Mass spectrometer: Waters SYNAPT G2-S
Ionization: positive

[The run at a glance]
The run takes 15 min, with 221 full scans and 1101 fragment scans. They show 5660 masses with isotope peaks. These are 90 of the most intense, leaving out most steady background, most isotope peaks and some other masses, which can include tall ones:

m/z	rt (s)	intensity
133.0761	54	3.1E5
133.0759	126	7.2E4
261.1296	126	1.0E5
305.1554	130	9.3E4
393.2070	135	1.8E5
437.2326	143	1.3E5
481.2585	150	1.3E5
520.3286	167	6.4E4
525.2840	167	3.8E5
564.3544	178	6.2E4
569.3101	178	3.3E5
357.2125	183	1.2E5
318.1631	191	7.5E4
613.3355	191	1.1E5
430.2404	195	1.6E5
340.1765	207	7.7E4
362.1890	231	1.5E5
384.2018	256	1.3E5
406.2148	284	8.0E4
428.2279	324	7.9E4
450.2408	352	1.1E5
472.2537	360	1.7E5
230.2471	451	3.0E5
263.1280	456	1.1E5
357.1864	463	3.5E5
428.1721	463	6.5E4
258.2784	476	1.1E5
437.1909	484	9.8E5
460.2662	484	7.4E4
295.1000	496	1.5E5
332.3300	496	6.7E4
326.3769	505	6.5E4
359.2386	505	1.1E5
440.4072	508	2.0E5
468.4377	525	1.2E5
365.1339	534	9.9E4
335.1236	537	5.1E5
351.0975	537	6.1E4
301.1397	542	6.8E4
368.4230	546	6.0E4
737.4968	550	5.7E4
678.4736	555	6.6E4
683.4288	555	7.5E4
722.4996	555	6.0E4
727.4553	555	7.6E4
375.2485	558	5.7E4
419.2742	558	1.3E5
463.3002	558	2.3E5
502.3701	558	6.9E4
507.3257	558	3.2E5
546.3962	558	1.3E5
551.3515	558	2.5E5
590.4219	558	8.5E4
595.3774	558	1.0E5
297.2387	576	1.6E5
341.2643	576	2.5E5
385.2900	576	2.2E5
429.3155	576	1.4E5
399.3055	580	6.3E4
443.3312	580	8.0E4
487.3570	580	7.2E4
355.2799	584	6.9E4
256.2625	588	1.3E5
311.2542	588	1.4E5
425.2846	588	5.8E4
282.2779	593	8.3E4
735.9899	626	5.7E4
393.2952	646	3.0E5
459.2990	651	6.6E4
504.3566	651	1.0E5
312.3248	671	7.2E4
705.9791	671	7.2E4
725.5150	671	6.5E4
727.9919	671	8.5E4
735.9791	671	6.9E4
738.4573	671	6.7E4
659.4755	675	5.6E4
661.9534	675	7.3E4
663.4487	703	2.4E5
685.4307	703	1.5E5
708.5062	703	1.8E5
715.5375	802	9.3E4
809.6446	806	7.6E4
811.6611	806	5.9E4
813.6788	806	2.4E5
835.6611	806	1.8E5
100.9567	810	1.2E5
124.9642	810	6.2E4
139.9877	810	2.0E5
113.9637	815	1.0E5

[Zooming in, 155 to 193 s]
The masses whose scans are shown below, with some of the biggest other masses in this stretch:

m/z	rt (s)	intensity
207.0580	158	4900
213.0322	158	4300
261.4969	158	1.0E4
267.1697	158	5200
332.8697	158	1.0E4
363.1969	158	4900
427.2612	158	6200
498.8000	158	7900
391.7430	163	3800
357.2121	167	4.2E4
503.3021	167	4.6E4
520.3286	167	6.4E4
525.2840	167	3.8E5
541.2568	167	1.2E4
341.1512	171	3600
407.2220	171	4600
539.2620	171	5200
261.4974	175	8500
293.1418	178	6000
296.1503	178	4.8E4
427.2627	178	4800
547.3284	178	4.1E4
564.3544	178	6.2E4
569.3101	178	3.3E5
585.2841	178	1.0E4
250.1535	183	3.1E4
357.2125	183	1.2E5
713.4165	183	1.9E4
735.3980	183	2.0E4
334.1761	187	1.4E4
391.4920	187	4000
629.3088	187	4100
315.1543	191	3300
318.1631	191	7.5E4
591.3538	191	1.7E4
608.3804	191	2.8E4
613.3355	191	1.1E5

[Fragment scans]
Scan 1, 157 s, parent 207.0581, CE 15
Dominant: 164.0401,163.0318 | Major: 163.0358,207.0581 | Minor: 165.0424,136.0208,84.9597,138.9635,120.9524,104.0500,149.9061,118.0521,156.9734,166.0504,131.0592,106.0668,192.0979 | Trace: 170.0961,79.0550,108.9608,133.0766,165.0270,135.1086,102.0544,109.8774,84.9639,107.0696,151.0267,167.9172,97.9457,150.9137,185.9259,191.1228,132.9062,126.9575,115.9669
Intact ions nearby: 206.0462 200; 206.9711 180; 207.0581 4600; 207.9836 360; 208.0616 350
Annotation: Ion formula probably C10H11N2OS+.
Peak assignments:
  207.0581 precursor
  164.0401 C8H8N2S+•
  163.0318 C8H7N2S+ loss of C2H4O
  136.0208 C7H6NS+ loss of C3H5NO
  104.0500 C7H6N+
  79.0550 C6H7+

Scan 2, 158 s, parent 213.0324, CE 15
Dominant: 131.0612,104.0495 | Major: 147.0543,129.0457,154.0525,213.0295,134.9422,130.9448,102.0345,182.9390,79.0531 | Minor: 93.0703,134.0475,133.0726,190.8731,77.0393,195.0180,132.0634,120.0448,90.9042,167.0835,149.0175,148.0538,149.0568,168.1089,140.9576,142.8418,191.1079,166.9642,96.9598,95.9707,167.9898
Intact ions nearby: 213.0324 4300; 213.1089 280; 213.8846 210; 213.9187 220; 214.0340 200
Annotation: Ion formula probably C8H9N2O3S+.

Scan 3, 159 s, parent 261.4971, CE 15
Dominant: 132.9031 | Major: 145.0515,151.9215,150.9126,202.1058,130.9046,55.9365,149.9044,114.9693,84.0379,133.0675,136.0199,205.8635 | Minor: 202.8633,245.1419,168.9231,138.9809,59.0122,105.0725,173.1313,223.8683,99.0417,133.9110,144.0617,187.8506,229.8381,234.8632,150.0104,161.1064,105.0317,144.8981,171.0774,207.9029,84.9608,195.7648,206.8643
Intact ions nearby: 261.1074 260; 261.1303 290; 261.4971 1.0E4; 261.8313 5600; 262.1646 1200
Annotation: Reads as multiply charged ion. This ion alone may not settle the call.

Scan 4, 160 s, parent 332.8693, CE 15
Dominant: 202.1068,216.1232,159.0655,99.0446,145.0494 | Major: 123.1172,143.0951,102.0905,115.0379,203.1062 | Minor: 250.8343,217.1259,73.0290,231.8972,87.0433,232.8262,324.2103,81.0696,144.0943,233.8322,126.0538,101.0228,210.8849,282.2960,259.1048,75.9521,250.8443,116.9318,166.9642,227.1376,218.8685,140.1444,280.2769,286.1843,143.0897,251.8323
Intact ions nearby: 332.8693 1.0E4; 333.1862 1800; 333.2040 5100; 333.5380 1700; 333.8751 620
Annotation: No formula scored well. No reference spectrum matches. The spectrum may be mixed.

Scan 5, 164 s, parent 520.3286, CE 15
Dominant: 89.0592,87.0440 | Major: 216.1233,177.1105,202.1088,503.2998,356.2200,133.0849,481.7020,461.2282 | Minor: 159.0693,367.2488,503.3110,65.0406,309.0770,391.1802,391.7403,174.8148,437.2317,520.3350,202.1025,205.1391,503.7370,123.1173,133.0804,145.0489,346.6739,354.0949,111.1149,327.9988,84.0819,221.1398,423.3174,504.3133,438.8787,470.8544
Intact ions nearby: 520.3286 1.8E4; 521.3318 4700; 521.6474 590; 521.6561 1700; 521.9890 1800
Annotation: Ion formula probably C22H50NO12+.

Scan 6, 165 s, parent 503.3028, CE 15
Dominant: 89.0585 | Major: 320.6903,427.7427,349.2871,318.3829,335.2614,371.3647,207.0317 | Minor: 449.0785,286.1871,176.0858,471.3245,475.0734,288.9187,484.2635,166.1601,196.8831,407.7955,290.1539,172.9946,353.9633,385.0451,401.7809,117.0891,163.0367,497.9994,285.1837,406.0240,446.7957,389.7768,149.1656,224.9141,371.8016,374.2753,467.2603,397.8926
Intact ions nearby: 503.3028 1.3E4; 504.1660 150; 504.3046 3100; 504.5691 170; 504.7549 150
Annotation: Appears at about the same time as scan 5, and the two masses fit one molecule, C22H46O12, as [M+NH4]+ there and [M+H]+ here. So this ion is probably C22H47O12+.

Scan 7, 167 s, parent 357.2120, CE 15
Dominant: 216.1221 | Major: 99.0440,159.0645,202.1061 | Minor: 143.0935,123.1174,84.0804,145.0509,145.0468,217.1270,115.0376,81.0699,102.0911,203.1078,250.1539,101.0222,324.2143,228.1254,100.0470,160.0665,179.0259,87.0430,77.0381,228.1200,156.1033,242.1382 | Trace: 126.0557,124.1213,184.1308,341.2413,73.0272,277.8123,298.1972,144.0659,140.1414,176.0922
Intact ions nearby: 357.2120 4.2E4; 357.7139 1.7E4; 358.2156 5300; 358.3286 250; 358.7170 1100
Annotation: Likely magnesium adduct ion: MgC17H34N2O2Cl+.

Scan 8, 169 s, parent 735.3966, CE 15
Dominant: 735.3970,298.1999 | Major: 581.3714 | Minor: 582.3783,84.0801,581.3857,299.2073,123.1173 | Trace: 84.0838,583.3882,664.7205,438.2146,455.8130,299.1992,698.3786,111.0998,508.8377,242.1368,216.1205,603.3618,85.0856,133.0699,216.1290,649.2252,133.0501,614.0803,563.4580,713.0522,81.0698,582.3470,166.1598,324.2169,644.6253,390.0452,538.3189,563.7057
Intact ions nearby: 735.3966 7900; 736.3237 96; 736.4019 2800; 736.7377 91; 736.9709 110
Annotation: No formula scored well. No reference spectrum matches.

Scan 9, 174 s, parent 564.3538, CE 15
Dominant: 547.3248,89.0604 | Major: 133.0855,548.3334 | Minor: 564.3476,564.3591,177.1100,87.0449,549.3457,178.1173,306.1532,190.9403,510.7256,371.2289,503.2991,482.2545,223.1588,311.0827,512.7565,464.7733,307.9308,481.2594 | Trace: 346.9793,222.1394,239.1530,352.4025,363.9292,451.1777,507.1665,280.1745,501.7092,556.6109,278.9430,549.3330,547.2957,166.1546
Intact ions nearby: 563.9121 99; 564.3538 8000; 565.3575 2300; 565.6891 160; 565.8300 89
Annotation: Ion formula probably C24H54NO13+.

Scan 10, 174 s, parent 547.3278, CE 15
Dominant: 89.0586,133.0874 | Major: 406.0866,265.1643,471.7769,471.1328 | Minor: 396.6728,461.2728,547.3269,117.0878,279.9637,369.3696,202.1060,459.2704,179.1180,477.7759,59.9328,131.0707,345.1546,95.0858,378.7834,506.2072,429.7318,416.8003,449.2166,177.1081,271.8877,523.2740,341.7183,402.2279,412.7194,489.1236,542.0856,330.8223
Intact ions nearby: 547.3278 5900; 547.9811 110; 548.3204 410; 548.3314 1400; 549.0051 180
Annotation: Appears at about the same time as scan 9, and the two masses fit one molecule, C24H50O13, as [M+NH4]+ there and [M+H]+ here. So this ion is probably C24H51O13+.

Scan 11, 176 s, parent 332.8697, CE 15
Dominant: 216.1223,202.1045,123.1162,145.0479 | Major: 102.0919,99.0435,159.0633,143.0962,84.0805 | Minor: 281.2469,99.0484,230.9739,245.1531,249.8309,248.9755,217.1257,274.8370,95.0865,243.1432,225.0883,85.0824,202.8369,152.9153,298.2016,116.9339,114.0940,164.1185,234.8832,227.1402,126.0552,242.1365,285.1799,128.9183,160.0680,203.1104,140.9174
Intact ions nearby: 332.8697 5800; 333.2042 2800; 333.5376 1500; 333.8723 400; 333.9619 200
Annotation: No formula scored well. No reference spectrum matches.

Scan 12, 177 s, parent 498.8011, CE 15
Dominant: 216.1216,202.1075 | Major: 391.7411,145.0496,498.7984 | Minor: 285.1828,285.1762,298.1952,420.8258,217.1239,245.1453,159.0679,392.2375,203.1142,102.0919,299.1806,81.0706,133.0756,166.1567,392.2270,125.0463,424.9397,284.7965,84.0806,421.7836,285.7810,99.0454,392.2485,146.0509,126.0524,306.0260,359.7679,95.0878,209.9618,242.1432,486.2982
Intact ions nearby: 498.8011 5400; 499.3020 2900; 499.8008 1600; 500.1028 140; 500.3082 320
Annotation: No formula scored well. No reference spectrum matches.

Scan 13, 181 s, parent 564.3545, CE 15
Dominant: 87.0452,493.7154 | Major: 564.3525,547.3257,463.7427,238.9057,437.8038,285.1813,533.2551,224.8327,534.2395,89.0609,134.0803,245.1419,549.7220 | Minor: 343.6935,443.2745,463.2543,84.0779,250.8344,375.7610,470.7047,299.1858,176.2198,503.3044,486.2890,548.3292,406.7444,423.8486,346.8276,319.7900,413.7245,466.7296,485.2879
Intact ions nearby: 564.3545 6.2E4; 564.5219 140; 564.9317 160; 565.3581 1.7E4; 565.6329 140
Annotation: No formula scored well. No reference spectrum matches.

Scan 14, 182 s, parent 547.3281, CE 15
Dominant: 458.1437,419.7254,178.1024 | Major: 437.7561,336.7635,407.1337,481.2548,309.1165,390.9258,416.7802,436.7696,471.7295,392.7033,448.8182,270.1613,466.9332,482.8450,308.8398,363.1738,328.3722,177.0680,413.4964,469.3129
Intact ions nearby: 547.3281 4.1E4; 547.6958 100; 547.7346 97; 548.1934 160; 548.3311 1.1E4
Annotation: Elutes with scan 9, and the two masses fit one molecule, C24H50O13, as [M+NH4]+ there and [M+H]+ here. The ion is then C24H51O13+.

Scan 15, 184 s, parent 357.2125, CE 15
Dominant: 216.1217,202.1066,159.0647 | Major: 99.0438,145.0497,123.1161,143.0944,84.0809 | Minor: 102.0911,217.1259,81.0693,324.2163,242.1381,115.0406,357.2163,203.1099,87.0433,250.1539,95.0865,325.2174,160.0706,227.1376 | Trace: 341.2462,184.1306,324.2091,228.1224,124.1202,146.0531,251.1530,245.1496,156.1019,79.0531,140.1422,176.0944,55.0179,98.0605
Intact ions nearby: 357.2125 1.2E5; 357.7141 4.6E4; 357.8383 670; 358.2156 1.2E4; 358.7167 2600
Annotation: Reads as multiply charged ion. This ion alone may not settle the call.

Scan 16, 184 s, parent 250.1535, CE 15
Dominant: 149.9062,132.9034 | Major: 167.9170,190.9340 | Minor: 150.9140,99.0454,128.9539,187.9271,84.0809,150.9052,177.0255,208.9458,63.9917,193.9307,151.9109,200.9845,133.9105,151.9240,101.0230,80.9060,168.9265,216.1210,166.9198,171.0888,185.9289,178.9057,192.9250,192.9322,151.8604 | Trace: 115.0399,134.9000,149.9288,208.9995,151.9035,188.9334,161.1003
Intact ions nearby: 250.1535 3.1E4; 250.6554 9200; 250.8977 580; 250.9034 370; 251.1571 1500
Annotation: Reads as multiply charged ion. This ion alone may not settle the call.

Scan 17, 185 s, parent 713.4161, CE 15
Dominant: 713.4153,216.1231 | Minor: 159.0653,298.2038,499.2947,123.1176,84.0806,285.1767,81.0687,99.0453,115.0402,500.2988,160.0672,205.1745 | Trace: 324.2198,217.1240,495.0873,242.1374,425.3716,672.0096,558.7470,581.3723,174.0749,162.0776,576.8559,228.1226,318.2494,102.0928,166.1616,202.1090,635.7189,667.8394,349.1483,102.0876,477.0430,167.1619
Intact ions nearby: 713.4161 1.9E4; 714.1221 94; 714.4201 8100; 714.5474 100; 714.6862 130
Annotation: No formula scored well. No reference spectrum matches.

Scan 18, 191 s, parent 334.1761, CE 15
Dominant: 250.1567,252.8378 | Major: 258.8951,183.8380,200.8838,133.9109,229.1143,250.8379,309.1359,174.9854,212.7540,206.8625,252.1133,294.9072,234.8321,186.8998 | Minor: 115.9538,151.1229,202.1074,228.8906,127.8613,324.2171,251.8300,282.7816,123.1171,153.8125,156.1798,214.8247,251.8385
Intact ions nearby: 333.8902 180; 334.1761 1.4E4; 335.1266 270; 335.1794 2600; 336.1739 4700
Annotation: No formula scored well. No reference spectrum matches.

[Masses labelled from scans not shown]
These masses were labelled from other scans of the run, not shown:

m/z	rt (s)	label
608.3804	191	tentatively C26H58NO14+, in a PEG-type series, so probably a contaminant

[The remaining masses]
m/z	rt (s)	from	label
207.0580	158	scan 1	tentatively C10H11N2OS+
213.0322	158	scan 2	tentatively C8H9N2O3S+
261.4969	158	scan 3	probably a multiply charged ion
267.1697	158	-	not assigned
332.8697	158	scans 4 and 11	not assigned
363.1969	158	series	probably a PEG-type polymer or detergent, one of a series with steps of C2H4O
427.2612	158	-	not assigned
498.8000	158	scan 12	not assigned
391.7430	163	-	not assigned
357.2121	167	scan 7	probably a magnesium adduct ion
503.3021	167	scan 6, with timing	probably [M+H]+ of the molecule that gives 520.3286 (tentatively C22H46O12), in a PEG-type series, so probably a contaminant
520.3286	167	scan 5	tentatively C22H50NO12+, which with 503.3021, 525.2840 and 541.2568 fits [M+NH4]+ of C22H46O12, in a PEG-type series, so probably a contaminant
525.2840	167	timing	probably [M+Na]+ of the molecule that gives 520.3286 (tentatively C22H46O12), in a PEG-type series, so probably a contaminant
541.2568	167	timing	probably [M+K]+ of the molecule that gives 520.3286 (tentatively C22H46O12), in a PEG-type series, so probably a contaminant
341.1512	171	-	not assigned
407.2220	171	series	probably a PEG-type polymer or detergent, one of a series with steps of C2H4O
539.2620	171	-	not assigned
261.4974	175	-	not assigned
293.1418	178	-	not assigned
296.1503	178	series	probably a PEG-type polymer or detergent, one of a series with steps of C2H4O
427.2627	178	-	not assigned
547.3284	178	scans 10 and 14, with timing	probably [M+H]+ of the molecule that gives 564.3544 (tentatively C24H50O13), in a PEG-type series, so probably a contaminant
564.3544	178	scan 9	tentatively C24H54NO13+, which with 547.3284, 569.3101 and 585.2841 fits [M+NH4]+ of C24H50O13, in a PEG-type series, so probably a contaminant
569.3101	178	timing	probably [M+Na]+ of the molecule that gives 564.3544 (tentatively C24H50O13), in a PEG-type series, so probably a contaminant
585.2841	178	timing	probably [M+K]+ of the molecule that gives 564.3544 (tentatively C24H50O13), in a PEG-type series, so probably a contaminant
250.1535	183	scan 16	probably a multiply charged ion
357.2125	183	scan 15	probably a multiply charged ion
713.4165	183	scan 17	not assigned
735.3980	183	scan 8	not assigned
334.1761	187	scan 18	not assigned
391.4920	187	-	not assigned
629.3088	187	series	probably a PEG-type polymer or detergent, one of a series with steps of C2H4O
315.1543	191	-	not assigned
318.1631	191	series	probably a PEG-type polymer or detergent, one of a series with steps of C2H4O
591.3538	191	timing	probably [M+H]+ of the molecule that gives 608.3804 (tentatively C26H54O14), in a PEG-type series, so probably a contaminant
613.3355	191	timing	probably [M+Na]+ of the molecule that gives 608.3804 (tentatively C26H54O14), in a PEG-type series, so probably a contaminant

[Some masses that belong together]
- At 167 s, 4 masses probably come from one molecule, C22H46O12, in a PEG-type series, so probably a contaminant: 520.3286 [M+NH4]+, 503.3021 [M+H]+, 525.2840 [M+Na]+ and 541.2568 [M+K]+.
- At 178 s, 4 masses probably come from one molecule, C24H50O13, in a PEG-type series, so probably a contaminant: 564.3544 [M+NH4]+, 547.3284 [M+H]+, 569.3101 [M+Na]+ and 585.2841 [M+K]+.
- At 191 s, 3 masses probably come from one molecule, C26H54O14, in a PEG-type series, so probably a contaminant: 608.3804 [M+NH4]+, 591.3538 [M+H]+ and 613.3355 [M+Na]+.